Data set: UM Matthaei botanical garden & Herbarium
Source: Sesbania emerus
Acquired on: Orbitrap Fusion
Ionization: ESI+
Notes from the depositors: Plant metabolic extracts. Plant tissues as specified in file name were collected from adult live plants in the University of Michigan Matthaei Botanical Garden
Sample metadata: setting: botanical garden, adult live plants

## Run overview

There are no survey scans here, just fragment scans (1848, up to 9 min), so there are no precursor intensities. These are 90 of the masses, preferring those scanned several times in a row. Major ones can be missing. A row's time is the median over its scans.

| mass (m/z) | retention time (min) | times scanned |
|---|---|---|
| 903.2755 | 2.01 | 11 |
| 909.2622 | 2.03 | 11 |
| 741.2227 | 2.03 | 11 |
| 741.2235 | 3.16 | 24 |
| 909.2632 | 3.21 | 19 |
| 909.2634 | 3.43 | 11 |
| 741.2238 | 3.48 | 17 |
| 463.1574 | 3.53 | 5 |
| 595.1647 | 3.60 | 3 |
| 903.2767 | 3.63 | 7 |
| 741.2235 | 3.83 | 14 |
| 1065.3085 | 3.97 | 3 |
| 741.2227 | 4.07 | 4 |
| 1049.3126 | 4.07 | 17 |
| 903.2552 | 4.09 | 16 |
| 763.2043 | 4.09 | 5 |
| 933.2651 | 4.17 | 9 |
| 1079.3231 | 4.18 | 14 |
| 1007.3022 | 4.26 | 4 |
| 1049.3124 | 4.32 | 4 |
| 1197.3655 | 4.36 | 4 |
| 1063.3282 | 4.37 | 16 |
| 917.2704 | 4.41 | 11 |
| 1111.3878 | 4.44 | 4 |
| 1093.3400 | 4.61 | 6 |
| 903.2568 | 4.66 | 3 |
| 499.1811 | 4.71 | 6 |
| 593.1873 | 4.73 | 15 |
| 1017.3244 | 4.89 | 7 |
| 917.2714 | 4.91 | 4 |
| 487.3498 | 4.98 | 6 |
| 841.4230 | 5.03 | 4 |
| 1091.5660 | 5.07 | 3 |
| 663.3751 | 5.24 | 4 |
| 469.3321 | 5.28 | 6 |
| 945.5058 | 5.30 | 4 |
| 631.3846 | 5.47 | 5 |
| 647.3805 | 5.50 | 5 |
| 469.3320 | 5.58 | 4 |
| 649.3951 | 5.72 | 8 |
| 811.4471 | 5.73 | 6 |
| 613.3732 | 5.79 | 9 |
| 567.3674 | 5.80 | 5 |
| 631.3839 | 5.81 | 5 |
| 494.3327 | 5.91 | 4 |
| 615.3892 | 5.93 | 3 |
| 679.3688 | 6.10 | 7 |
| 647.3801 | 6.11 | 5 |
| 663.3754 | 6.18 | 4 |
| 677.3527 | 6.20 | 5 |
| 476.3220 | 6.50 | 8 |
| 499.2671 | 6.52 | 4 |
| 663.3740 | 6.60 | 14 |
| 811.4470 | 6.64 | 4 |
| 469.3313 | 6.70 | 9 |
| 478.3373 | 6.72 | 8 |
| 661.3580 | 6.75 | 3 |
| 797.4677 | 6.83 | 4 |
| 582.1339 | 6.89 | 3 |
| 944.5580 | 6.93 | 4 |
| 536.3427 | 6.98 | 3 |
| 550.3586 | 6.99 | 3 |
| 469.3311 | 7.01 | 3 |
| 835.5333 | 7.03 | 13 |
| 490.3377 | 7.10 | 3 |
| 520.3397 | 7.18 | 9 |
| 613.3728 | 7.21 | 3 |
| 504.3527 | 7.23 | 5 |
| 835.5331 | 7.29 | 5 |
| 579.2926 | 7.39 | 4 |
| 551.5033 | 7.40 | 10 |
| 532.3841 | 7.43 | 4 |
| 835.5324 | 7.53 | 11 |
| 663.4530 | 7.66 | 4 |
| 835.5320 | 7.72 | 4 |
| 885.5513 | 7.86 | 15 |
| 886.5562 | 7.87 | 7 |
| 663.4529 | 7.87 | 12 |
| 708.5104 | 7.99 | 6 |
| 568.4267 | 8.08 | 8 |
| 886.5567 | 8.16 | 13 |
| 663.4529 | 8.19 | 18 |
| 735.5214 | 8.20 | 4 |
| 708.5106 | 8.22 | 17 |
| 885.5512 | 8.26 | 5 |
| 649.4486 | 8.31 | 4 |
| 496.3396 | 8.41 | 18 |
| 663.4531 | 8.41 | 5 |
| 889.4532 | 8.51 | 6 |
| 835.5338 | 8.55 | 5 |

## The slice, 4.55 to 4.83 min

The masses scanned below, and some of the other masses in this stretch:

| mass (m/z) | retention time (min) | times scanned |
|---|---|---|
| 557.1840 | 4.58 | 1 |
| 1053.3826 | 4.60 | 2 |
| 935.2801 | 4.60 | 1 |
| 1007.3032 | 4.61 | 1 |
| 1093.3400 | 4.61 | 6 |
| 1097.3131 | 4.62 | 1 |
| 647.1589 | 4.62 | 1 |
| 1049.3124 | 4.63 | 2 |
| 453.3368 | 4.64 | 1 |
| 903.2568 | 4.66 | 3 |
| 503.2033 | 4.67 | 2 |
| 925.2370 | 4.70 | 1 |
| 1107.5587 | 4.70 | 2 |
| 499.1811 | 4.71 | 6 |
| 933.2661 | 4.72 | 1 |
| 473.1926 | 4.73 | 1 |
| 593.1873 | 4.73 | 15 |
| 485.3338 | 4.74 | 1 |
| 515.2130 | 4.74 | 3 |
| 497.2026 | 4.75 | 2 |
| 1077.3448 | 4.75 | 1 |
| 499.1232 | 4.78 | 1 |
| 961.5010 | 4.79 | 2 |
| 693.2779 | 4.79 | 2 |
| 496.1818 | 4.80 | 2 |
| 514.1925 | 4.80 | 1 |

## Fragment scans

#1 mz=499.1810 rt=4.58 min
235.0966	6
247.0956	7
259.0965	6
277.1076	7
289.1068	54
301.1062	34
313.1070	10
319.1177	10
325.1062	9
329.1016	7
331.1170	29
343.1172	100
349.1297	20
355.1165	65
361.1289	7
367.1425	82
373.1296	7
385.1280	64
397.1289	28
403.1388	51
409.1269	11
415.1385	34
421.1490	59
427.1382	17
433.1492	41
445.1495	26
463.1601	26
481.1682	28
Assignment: The ion is C23H31O12+.
Peaks: 235.0966 C13H15O4+; 247.0956 C14H15O4+; 259.0965 C15H15O4+; 277.1076 C15H17O5+; 289.1068 C16H17O5+; 301.1062 C17H17O5+; 319.1177 C17H19O6+; 331.1170 C18H19O6+; 349.1297 C18H21O7+; 355.1165 C20H19O6+; 361.1289 C19H21O7+; 373.1296 C20H21O7+; 385.1280 C21H21O7+; 397.1289 C22H21O7+; 403.1388 C21H23O8+; 409.1269 C23H21O7+; 415.1385 C22H23O8+; 421.1490 C21H25O9+; 427.1382 C23H23O8+; 433.1492 C22H25O9+; 445.1495 C23H25O9+; 463.1601 C23H27O10+

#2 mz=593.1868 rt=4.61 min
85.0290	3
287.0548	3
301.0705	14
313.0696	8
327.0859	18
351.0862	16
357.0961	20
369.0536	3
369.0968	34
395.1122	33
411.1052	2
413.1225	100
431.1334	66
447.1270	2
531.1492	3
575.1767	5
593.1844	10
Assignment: C28H33O14+; most likely C28H32O14 as [M+H]+. No structure assigned.
Candidates for C28H32O14 [M+H]+, with the chance of each: COc1cc(-c2cc(=O)c3c(O)c(C4CC(O)C(O)C(C)O4)c(OC4OC(CO)C(O)C(O)C4O)cc3o2)ccc1O (18%); Torosaflavone B 3'-O-glucopyranoside, COc1ccc(-c2cc(=O)c3c(O)c(C4CC(O)C(O)C(C)O4)c(O)cc3o2)cc1OC1OC(CO)C(O)C(O)C1O (5%); not listed (77%)
Peaks: 301.0705 C16H13O6+; 313.0696 C17H13O6+; 327.0859 C18H15O6+; 351.0862 C20H15O6+; 357.0961 C19H17O7+; 369.0968 C20H17O7+; 395.1122 C22H19O7+; 413.1225 C22H21O8+; 431.1334 C22H23O9+; 575.1767 C28H31O13+; 593.1844 precursor

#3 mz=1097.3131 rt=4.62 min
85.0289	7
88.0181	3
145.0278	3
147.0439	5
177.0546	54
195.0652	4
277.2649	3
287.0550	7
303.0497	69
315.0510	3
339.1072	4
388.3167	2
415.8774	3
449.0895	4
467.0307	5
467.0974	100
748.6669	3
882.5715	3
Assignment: Tentative composition C52H57O26+.
Peaks: 85.0289 C4H5O2+; 147.0439 C9H7O2+; 177.0546 C10H9O3+; 195.0652 C10H11O4+; 287.0550 C15H11O6+; 303.0497 C15H11O7+; 339.1072 C16H19O8+; 467.0307 C15H15O17+; 467.0974 C24H19O10+

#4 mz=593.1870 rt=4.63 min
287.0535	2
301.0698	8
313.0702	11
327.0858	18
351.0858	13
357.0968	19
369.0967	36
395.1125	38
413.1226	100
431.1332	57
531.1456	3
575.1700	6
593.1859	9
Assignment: C28H33O14+; most likely C28H32O14 as [M+H]+. No structure assigned. Class: Flavonoids.
Candidates for C28H32O14 [M+H]+, with the chance of each: COc1cc(-c2cc(=O)c3c(O)c(C4CC(O)C(O)C(C)O4)c(OC4OC(CO)C(O)C(O)C4O)cc3o2)ccc1O (18%); Torosaflavone B 3'-O-glucopyranoside, COc1ccc(-c2cc(=O)c3c(O)c(C4CC(O)C(O)C(C)O4)c(O)cc3o2)cc1OC1OC(CO)C(O)C(O)C1O (5%); not listed (77%)
Peaks: 301.0698 C16H13O6+; 313.0702 C17H13O6+; 327.0858 C18H15O6+; 351.0858 C20H15O6+; 357.0968 C19H17O7+; 369.0967 C20H17O7+; 395.1125 C22H19O7+; 413.1226 C22H21O8+; 431.1332 C22H23O9+; 593.1859 precursor

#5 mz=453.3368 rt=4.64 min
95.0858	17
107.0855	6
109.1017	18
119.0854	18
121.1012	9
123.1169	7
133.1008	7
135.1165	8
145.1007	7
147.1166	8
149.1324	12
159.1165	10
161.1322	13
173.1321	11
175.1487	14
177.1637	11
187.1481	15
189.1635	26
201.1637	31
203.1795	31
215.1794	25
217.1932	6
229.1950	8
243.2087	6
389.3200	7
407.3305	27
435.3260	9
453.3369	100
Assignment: The ion is C30H45O3+.
Peaks: 95.0858 C7H11+; 107.0855 C8H11+; 109.1017 C8H13+; 119.0854 C9H11+; 121.1012 C9H13+; 123.1169 C9H15+; 133.1008 C10H13+; 135.1165 C10H15+; 145.1007 C11H13+; 147.1166 C11H15+; 149.1324 C11H17+; 159.1165 C12H15+; 161.1322 C12H17+; 173.1321 C13H17+; 175.1487 C13H19+; 177.1637 C13H21+; 187.1481 C14H19+; 189.1635 C14H21+; 201.1637 C15H21+; 203.1795 C15H23+; 215.1794 C16H23+; 229.1950 C17H25+; 389.3200 C29H41+; 407.3305 C29H43O+; 435.3260 C30H43O2+; 453.3369 precursor

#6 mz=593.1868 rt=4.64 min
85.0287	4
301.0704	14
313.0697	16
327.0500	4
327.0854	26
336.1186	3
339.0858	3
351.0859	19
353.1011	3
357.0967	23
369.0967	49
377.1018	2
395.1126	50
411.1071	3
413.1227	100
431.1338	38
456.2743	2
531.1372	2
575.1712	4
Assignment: C28H33O14+; most likely C28H32O14 as [M+H]+. No structure assigned.
Candidates for C28H32O14 [M+H]+, with the chance of each: COc1cc(-c2cc(=O)c3c(O)c(C4CC(O)C(O)C(C)O4)c(OC4OC(CO)C(O)C(O)C4O)cc3o2)ccc1O (18%); Torosaflavone B 3'-O-glucopyranoside, COc1ccc(-c2cc(=O)c3c(O)c(C4CC(O)C(O)C(C)O4)c(O)cc3o2)cc1OC1OC(CO)C(O)C(O)C1O (5%); not listed (77%)
Peaks: 301.0704 C16H13O6+; 313.0697 C17H13O6+; 327.0854 C18H15O6+; 351.0859 C20H15O6+; 357.0967 C19H17O7+; 369.0967 C20H17O7+; 395.1126 C22H19O7+; 413.1227 C22H21O8+; 431.1338 C22H23O9+

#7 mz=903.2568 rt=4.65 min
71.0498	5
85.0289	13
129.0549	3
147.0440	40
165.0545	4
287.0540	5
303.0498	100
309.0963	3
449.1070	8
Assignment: C42H47O22+; most likely C42H46O22 as [M+H]+. No structure assigned.
Candidates for C42H46O22 [M+H]+, with the chance of each: CC1OC(OCC2OC(Oc3c(-c4ccc(O)c(O)c4)oc4cc(OC5OC(C)C(O)C(O)C5O)cc(O)c4c3=O)C(O)C(O)C2OC(=O)C=Cc2ccc(O)cc2)C(O)C(O)C1O (19%); CC1OC(Oc2cc(O)c3c(=O)c(OC4OC(COC(=O)C=Cc5ccc(O)cc5)C(O)C(O)C4OC4OC(C)C(O)C(O)C4O)c(-c4ccc(O)c(O)c4)oc3c2)C(O)C(O)C1O (12%); Sarmenoside II, CC1OC(Oc2cc(O)c3c(=O)c(OC4OC(C)C(O)C(O)C4OC4OC(COC(=O)C=Cc5ccc(O)cc5)C(O)C(O)C4O)c(-c4ccc(O)c(O)c4)oc3c2)C(O)C(O)C1O (3%); not listed (66%)
Peaks: 71.0498 C4H7O+; 85.0289 C4H5O2+; 147.0440 C9H7O2+; 165.0545 C9H9O3+; 287.0540 C15H11O6+; 303.0498 C15H11O7+; 449.1070 C21H21O11+

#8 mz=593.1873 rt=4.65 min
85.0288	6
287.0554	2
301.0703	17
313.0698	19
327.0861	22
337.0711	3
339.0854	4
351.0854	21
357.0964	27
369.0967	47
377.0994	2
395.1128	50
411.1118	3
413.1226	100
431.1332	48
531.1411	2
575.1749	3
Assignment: The ion is C28H33O14+. Class: Flavonoids.
Peaks: 85.0288 C4H5O2+; 301.0703 C16H13O6+; 313.0698 C17H13O6+; 327.0861 C18H15O6+; 339.0854 C19H15O6+; 351.0854 C20H15O6+; 357.0964 C19H17O7+; 369.0967 C20H17O7+; 395.1128 C22H19O7+; 413.1226 C22H21O8+; 431.1332 C22H23O9+

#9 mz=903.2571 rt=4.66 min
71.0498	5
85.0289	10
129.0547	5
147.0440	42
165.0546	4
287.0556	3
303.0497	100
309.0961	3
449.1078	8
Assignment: C42H47O22+; most likely C42H46O22 as [M+H]+. No structure assigned. Class: Flavonoids.
Candidates for C42H46O22 [M+H]+, with the chance of each: CC1OC(OCC2OC(Oc3c(-c4ccc(O)c(O)c4)oc4cc(OC5OC(C)C(O)C(O)C5O)cc(O)c4c3=O)C(O)C(O)C2OC(=O)C=Cc2ccc(O)cc2)C(O)C(O)C1O (19%); CC1OC(Oc2cc(O)c3c(=O)c(OC4OC(COC(=O)C=Cc5ccc(O)cc5)C(O)C(O)C4OC4OC(C)C(O)C(O)C4O)c(-c4ccc(O)c(O)c4)oc3c2)C(O)C(O)C1O (12%); Sarmenoside II, CC1OC(Oc2cc(O)c3c(=O)c(OC4OC(C)C(O)C(O)C4OC4OC(COC(=O)C=Cc5ccc(O)cc5)C(O)C(O)C4O)c(-c4ccc(O)c(O)c4)oc3c2)C(O)C(O)C1O (3%); not listed (66%)
Peaks: 71.0498 C4H7O+; 85.0289 C4H5O2+; 129.0547 C6H9O3+; 147.0440 C9H7O2+; 303.0497 C15H11O7+; 449.1078 C21H21O11+

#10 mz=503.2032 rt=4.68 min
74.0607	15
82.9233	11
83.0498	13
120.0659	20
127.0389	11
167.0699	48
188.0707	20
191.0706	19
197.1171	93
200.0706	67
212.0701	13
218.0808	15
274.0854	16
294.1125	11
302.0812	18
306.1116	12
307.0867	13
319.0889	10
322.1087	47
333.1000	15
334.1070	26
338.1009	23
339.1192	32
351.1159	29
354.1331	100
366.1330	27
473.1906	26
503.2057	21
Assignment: Low-mass fragments fit 127.0389 C6H7O3+, 120.0659 C4H10NO3+, 83.0498 C5H7O+, 74.0607 C3H8NO+.

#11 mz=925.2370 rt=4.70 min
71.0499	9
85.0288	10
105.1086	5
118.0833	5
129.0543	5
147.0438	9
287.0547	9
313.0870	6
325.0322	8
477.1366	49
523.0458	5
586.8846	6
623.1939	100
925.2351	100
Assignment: Comes out with scan 7, and the two masses fit one molecule, C42H46O22, as [M+H]+ there and [M+Na]+ here. The ion is then C42H46NaO22+.
Candidates for C42H46O22 [M+Na]+, with the chance of each: CC1OC(Oc2cc(O)c3c(=O)c(OC4OC(COC(=O)C=Cc5ccc(O)cc5)C(O)C(O)C4OC4OC(C)C(O)C(O)C4O)c(-c4ccc(O)c(O)c4)oc3c2)C(O)C(O)C1O (13%); CC1OC(OCC2OC(Oc3c(-c4ccc(O)cc4)oc4cc(O)cc(O)c4c3=O)C(OC(=O)C=Cc3ccc(O)cc3)C(O)C2O)C(O)C(OC2OC(CO)C(O)C(O)C2O)C1O (6%); CC1OC(OCC2OC(Oc3c(-c4ccc(O)c(O)c4)oc4cc(O)cc(O)c4c3=O)C(OC3OC(C)C(O)C(O)C3O)C(O)C2OC(=O)C=Cc2ccc(O)cc2)C(O)C(O)C1O (5%); CC1OC(OCC2OC(Oc3c(-c4ccc(O)c(O)c4)oc4cc(O)cc(O)c4c3=O)C(OC(=O)C=Cc3ccc(OC4OC(C)C(O)C(O)C4O)cc3)C(O)C2O)C(O)C(O)C1O (in silico) (3%); not listed (73%)
Peaks: 71.0499 C4H7O+; 85.0288 C4H5O2+; 129.0543 C6H9O3+; 147.0438 C9H7O2+; 287.0547 C15H11O6+; 313.0870 C21H13O3+; 325.0322 C15H10NaO7+; 477.1366 C21H26NaO11+; 925.2351 precursor

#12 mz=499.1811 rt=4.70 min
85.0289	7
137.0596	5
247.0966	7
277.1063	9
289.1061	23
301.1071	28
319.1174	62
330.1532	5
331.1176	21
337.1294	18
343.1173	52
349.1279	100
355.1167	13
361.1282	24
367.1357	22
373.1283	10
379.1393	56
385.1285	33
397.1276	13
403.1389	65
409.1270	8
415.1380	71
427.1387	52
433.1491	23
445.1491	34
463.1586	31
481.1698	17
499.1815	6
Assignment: The ion is C23H31O12+.
Peaks: 85.0289 C4H5O2+; 137.0596 C8H9O2+; 247.0966 C14H15O4+; 277.1063 C15H17O5+; 289.1061 C16H17O5+; 301.1071 C17H17O5+; 319.1174 C17H19O6+; 331.1176 C18H19O6+; 337.1294 C17H21O7+; 349.1279 C18H21O7+; 355.1167 C20H19O6+; 361.1282 C19H21O7+; 373.1283 C20H21O7+; 379.1393 C19H23O8+; 385.1285 C21H21O7+; 397.1276 C22H21O7+; 403.1389 C21H23O8+; 409.1270 C23H21O7+; 415.1380 C22H23O8+; 427.1387 C23H23O8+; 433.1491 C22H25O9+; 445.1491 C23H25O9+; 463.1586 C23H27O10+; 481.1698 C23H29O11+; 499.1815 precursor

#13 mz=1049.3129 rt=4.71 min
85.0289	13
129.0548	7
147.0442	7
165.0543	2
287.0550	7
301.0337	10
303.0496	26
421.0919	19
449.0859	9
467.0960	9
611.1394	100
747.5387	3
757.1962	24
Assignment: [M+H]+ of C48H56O26; a weak lead is CC1OC(OCC2OC(Oc3c(-c4ccc(O)c(O)c4)oc4cc(OC5OC(C)C(O)C(O)C5O)cc(O)c4c3=O)C(OC3OC(C)C(OC(=O)C=Cc4ccc(O)cc4)C(O)C3O)C(O)C2O)C(O)C(O)C1O or something close to it. Class: Flavonoids.
Peaks: 85.0289 C4H5O2+; 129.0548 C6H9O3+; 147.0442 C9H7O2+; 287.0550 C15H11O6+; 301.0337 C15H9O7+; 303.0496 C15H11O7+; 421.0919 C23H17O8+; 449.0859 C24H17O9+; 467.0960 C24H19O10+; 611.1394 C30H27O14+; 757.1962 C36H37O18+

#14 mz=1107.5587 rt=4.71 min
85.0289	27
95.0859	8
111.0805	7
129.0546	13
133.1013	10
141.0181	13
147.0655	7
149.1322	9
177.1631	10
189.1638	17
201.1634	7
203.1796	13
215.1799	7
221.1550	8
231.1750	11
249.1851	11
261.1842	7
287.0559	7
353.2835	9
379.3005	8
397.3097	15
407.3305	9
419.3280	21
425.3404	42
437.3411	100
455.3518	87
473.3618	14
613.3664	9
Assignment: C53H87O24+; most likely C53H86O24 as [M+H]+. No structure assigned.
Peaks: 85.0289 C4H5O2+; 95.0859 C7H11+; 111.0805 C7H11O+; 129.0546 C6H9O3+; 133.1013 C10H13+; 141.0181 C6H5O4+; 147.0655 C6H11O4+; 149.1322 C11H17+; 177.1631 C13H21+; 189.1638 C14H21+; 201.1634 C15H21+; 203.1796 C15H23+; 215.1799 C16H23+; 231.1750 C16H23O+; 249.1851 C16H25O2+; 261.1842 C17H25O2+; 287.0559 C15H11O6+; 353.2835 C25H37O+; 379.3005 C27H39O+; 397.3097 C27H41O2+; 407.3305 C29H43O+; 425.3404 C29H45O2+; 437.3411 C30H45O2+; 455.3518 C30H47O3+; 473.3618 C30H49O4+

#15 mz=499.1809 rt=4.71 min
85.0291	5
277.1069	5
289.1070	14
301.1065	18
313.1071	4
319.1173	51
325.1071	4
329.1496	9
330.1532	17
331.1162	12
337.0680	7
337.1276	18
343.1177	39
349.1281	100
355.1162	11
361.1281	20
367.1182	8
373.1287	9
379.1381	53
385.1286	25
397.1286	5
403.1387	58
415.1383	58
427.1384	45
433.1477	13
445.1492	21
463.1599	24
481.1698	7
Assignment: C23H31O12+; most likely C23H30O12 as [M+H]+. No structure assigned.
Peaks: 85.0291 C4H5O2+; 277.1069 C15H17O5+; 289.1070 C16H17O5+; 301.1065 C17H17O5+; 319.1173 C17H19O6+; 337.1276 C17H21O7+; 349.1281 C18H21O7+; 355.1162 C20H19O6+; 361.1281 C19H21O7+; 367.1182 C21H19O6+; 373.1287 C20H21O7+; 379.1381 C19H23O8+; 385.1286 C21H21O7+; 397.1286 C22H21O7+; 403.1387 C21H23O8+; 415.1383 C22H23O8+; 427.1384 C23H23O8+; 433.1477 C22H25O9+; 445.1492 C23H25O9+; 463.1599 C23H27O10+; 481.1698 C23H29O11+

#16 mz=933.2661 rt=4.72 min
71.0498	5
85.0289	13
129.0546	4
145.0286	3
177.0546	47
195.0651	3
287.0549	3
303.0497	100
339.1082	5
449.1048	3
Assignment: The ion is C43H49O23+.
Peaks: 71.0498 C4H7O+; 85.0289 C4H5O2+; 129.0546 C6H9O3+; 177.0546 C10H9O3+; 303.0497 C15H11O7+; 339.1082 C16H19O8+

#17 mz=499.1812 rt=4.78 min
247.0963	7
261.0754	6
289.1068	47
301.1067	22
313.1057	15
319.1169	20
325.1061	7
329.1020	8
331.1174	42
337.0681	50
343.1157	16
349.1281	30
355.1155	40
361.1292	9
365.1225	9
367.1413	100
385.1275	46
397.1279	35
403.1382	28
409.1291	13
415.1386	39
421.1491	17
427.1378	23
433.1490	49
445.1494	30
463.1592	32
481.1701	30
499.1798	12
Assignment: Tentative composition C23H31O12+.
Peaks: 247.0963 C14H15O4+; 261.0754 C14H13O5+; 289.1068 C16H17O5+; 301.1067 C17H17O5+; 319.1169 C17H19O6+; 331.1174 C18H19O6+; 349.1281 C18H21O7+; 361.1292 C19H21O7+; 365.1225 C18H21O8+; 385.1275 C21H21O7+; 397.1279 C22H21O7+; 403.1382 C21H23O8+; 409.1291 C23H21O7+; 415.1386 C22H23O8+; 421.1491 C21H25O9+; 427.1378 C23H23O8+; 433.1490 C22H25O9+; 445.1494 C23H25O9+; 463.1592 C23H27O10+; 481.1701 C23H29O11+; 499.1798 precursor

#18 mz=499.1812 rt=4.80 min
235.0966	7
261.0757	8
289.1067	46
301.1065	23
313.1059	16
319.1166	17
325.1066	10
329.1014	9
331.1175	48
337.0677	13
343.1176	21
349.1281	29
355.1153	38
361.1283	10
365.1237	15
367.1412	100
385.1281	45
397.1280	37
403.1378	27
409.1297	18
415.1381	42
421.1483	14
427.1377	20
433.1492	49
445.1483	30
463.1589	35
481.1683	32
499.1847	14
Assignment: Tentative composition C23H31O12+.
Peaks: 235.0966 C13H15O4+; 261.0757 C14H13O5+; 289.1067 C16H17O5+; 301.1065 C17H17O5+; 319.1166 C17H19O6+; 331.1175 C18H19O6+; 349.1281 C18H21O7+; 361.1283 C19H21O7+; 365.1237 C18H21O8+; 385.1281 C21H21O7+; 397.1280 C22H21O7+; 403.1378 C21H23O8+; 409.1297 C23H21O7+; 415.1381 C22H23O8+; 421.1483 C21H25O9+; 427.1377 C23H23O8+; 433.1492 C22H25O9+; 445.1483 C23H25O9+; 463.1589 C23H27O10+; 499.1847 precursor

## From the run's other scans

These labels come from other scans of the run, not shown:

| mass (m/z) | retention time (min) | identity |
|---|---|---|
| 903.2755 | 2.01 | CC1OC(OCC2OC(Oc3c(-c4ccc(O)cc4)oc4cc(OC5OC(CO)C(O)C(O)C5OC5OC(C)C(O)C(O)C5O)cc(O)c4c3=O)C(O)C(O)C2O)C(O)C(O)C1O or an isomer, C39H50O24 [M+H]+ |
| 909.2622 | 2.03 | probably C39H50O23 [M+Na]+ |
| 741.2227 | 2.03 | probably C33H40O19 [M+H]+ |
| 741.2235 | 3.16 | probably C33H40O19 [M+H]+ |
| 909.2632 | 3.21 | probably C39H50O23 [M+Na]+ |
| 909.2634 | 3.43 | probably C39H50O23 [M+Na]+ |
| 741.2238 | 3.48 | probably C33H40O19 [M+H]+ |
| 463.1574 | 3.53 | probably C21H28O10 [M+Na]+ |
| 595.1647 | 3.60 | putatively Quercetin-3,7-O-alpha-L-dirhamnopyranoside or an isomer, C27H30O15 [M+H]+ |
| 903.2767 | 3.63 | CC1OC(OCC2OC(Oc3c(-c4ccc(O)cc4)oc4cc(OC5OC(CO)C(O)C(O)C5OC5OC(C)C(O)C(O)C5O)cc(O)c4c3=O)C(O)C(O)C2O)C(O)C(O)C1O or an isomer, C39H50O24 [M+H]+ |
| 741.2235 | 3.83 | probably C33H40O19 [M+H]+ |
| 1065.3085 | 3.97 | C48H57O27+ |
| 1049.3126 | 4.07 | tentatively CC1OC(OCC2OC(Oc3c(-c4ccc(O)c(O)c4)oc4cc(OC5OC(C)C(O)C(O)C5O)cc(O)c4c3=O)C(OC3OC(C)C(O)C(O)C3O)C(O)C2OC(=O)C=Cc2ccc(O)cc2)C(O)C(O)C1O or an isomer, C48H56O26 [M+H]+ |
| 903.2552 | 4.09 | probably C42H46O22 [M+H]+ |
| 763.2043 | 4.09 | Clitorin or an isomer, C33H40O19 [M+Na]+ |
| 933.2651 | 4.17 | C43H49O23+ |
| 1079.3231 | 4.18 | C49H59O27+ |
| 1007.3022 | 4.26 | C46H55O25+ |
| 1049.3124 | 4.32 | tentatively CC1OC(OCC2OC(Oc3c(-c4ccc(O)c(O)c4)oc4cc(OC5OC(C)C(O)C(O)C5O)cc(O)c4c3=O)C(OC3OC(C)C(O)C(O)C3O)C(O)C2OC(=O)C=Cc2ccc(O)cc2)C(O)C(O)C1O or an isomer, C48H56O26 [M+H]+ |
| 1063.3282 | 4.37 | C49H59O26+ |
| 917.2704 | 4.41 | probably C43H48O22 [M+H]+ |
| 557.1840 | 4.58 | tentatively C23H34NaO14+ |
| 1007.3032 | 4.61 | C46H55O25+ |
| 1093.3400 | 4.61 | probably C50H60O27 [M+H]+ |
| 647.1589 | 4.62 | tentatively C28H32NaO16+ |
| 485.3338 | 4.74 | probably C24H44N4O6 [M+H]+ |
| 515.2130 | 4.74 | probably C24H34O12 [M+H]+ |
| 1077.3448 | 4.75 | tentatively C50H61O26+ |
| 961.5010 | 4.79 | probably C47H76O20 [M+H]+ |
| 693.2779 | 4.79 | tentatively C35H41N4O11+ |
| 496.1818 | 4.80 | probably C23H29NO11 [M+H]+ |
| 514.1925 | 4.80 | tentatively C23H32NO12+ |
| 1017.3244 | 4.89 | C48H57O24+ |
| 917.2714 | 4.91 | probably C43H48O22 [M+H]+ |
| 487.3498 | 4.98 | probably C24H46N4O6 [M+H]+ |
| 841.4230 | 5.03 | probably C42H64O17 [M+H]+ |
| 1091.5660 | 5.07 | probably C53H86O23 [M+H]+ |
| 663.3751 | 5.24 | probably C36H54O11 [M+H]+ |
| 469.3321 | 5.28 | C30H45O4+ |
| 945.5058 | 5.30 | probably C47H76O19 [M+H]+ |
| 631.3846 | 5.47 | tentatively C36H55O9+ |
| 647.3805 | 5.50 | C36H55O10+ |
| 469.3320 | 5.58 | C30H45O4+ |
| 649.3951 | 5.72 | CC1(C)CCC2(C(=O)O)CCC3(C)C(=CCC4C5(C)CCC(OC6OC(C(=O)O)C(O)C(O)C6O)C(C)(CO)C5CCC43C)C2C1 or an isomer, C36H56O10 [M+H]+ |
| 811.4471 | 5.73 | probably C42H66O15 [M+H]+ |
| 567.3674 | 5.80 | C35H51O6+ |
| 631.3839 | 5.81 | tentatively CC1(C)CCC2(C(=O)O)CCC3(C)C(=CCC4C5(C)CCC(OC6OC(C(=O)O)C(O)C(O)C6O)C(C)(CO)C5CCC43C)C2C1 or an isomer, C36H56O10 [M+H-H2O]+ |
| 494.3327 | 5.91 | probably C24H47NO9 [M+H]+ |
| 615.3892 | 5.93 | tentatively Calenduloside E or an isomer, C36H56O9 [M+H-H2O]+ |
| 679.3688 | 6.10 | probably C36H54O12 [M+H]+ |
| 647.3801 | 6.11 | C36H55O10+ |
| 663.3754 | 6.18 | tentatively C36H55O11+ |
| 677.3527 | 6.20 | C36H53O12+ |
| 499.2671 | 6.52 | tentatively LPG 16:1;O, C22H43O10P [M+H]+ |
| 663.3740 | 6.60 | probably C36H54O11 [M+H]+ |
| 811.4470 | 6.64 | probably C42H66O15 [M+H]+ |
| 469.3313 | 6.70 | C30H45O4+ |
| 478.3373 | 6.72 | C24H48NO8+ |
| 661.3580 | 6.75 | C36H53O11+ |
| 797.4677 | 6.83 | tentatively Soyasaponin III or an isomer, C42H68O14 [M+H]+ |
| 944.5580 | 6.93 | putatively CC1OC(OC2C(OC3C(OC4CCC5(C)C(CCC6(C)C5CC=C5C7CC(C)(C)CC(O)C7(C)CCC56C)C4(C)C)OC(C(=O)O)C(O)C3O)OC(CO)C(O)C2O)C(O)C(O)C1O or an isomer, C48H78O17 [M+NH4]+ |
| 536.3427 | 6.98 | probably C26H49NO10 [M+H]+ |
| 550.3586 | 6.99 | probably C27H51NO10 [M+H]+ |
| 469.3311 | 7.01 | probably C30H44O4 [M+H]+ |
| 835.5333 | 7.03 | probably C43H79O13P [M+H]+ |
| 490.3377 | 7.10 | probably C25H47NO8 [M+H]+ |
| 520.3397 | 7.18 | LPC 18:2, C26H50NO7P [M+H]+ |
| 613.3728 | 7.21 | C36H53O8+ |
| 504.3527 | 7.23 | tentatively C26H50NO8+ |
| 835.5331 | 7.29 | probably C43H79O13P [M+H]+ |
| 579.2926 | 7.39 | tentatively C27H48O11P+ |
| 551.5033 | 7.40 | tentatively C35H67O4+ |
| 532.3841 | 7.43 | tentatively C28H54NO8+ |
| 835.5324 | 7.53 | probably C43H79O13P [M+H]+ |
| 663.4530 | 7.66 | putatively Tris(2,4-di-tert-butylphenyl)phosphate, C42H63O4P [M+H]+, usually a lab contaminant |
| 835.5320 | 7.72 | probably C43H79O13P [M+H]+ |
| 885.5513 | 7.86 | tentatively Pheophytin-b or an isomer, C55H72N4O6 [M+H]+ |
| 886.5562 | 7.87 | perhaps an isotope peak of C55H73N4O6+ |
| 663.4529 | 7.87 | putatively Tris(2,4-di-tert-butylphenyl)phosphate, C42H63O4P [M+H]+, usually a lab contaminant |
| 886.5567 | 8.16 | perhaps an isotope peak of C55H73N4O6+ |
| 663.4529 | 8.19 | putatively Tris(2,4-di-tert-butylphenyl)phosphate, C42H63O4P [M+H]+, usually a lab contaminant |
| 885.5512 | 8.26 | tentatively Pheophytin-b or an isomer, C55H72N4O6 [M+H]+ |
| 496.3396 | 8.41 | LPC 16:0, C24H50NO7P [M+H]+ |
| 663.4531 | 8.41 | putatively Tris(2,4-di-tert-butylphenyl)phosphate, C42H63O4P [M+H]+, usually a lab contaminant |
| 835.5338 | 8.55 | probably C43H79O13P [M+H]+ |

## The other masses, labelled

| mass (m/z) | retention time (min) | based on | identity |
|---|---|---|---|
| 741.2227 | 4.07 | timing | probably [M+H]+ of the molecule that gives 763.2043 (Clitorin or an isomer) |
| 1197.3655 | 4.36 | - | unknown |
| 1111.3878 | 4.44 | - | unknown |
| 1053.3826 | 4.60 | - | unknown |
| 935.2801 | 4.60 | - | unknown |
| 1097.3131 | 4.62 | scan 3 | tentatively C52H57O26+ |
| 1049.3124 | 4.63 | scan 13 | tentatively CC1OC(OCC2OC(Oc3c(-c4ccc(O)c(O)c4)oc4cc(OC5OC(C)C(O)C(O)C5O)cc(O)c4c3=O)C(OC3OC(C)C(OC(=O)C=Cc4ccc(O)cc4)C(O)C3O)C(O)C2O)C(O)C(O)C1O or an isomer, C48H56O26 [M+H]+ |
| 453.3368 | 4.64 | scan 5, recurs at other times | C30H45O3+ (perhaps background, or a peak's tail) |
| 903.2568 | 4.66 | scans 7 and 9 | probably C42H46O22 [M+H]+ |
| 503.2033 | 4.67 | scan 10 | unknown |
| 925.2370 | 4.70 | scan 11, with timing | probably [M+Na]+ of the molecule that gives 903.2568 (C42H46O22) |
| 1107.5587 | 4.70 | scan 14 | probably C53H86O24 [M+H]+ |
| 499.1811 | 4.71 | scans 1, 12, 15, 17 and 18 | probably C23H30O12 [M+H]+ |
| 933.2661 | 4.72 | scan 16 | C43H49O23+ |
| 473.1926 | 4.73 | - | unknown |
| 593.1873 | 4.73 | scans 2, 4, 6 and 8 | probably C28H32O14 [M+H]+ |
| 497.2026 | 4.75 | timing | probably [M+H-H2O]+ of the molecule that gives 515.2130 (C24H34O12) |
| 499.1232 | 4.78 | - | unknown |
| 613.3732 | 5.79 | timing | probably [M+H-2H2O]+ of the molecule that gives 649.3951 (C36H56O10) |
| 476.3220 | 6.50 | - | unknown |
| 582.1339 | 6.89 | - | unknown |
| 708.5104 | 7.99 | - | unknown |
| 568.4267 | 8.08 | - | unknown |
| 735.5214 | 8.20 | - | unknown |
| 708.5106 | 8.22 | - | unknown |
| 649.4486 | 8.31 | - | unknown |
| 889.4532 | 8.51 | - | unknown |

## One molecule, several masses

- At 4.09 min, 2 masses probably come from one molecule, Clitorin or an isomer (C33H40O19): 763.2043 [M+Na]+ and 741.2227 [M+H]+.
- At 4.66 min, 2 masses probably come from one molecule, C42H46O22: 903.2568 [M+H]+ and 925.2370 [M+Na]+.
- At 4.74 min, 2 masses probably come from one molecule, C24H34O12: 515.2130 [M+H]+ and 497.2026 [M+H-H2O]+.
- At 5.72 min, 2 masses probably come from one molecule, CC1(C)CCC2(C(=O)O)CCC3(C)C(=CCC4C5(C)CCC(OC6OC(C(=O)O)C(O)C(O)C6O)C(C)(CO)C5CCC43C)C2C1 or an isomer (C36H56O10): 649.3951 [M+H]+ and 613.3732 [M+H-2H2O]+.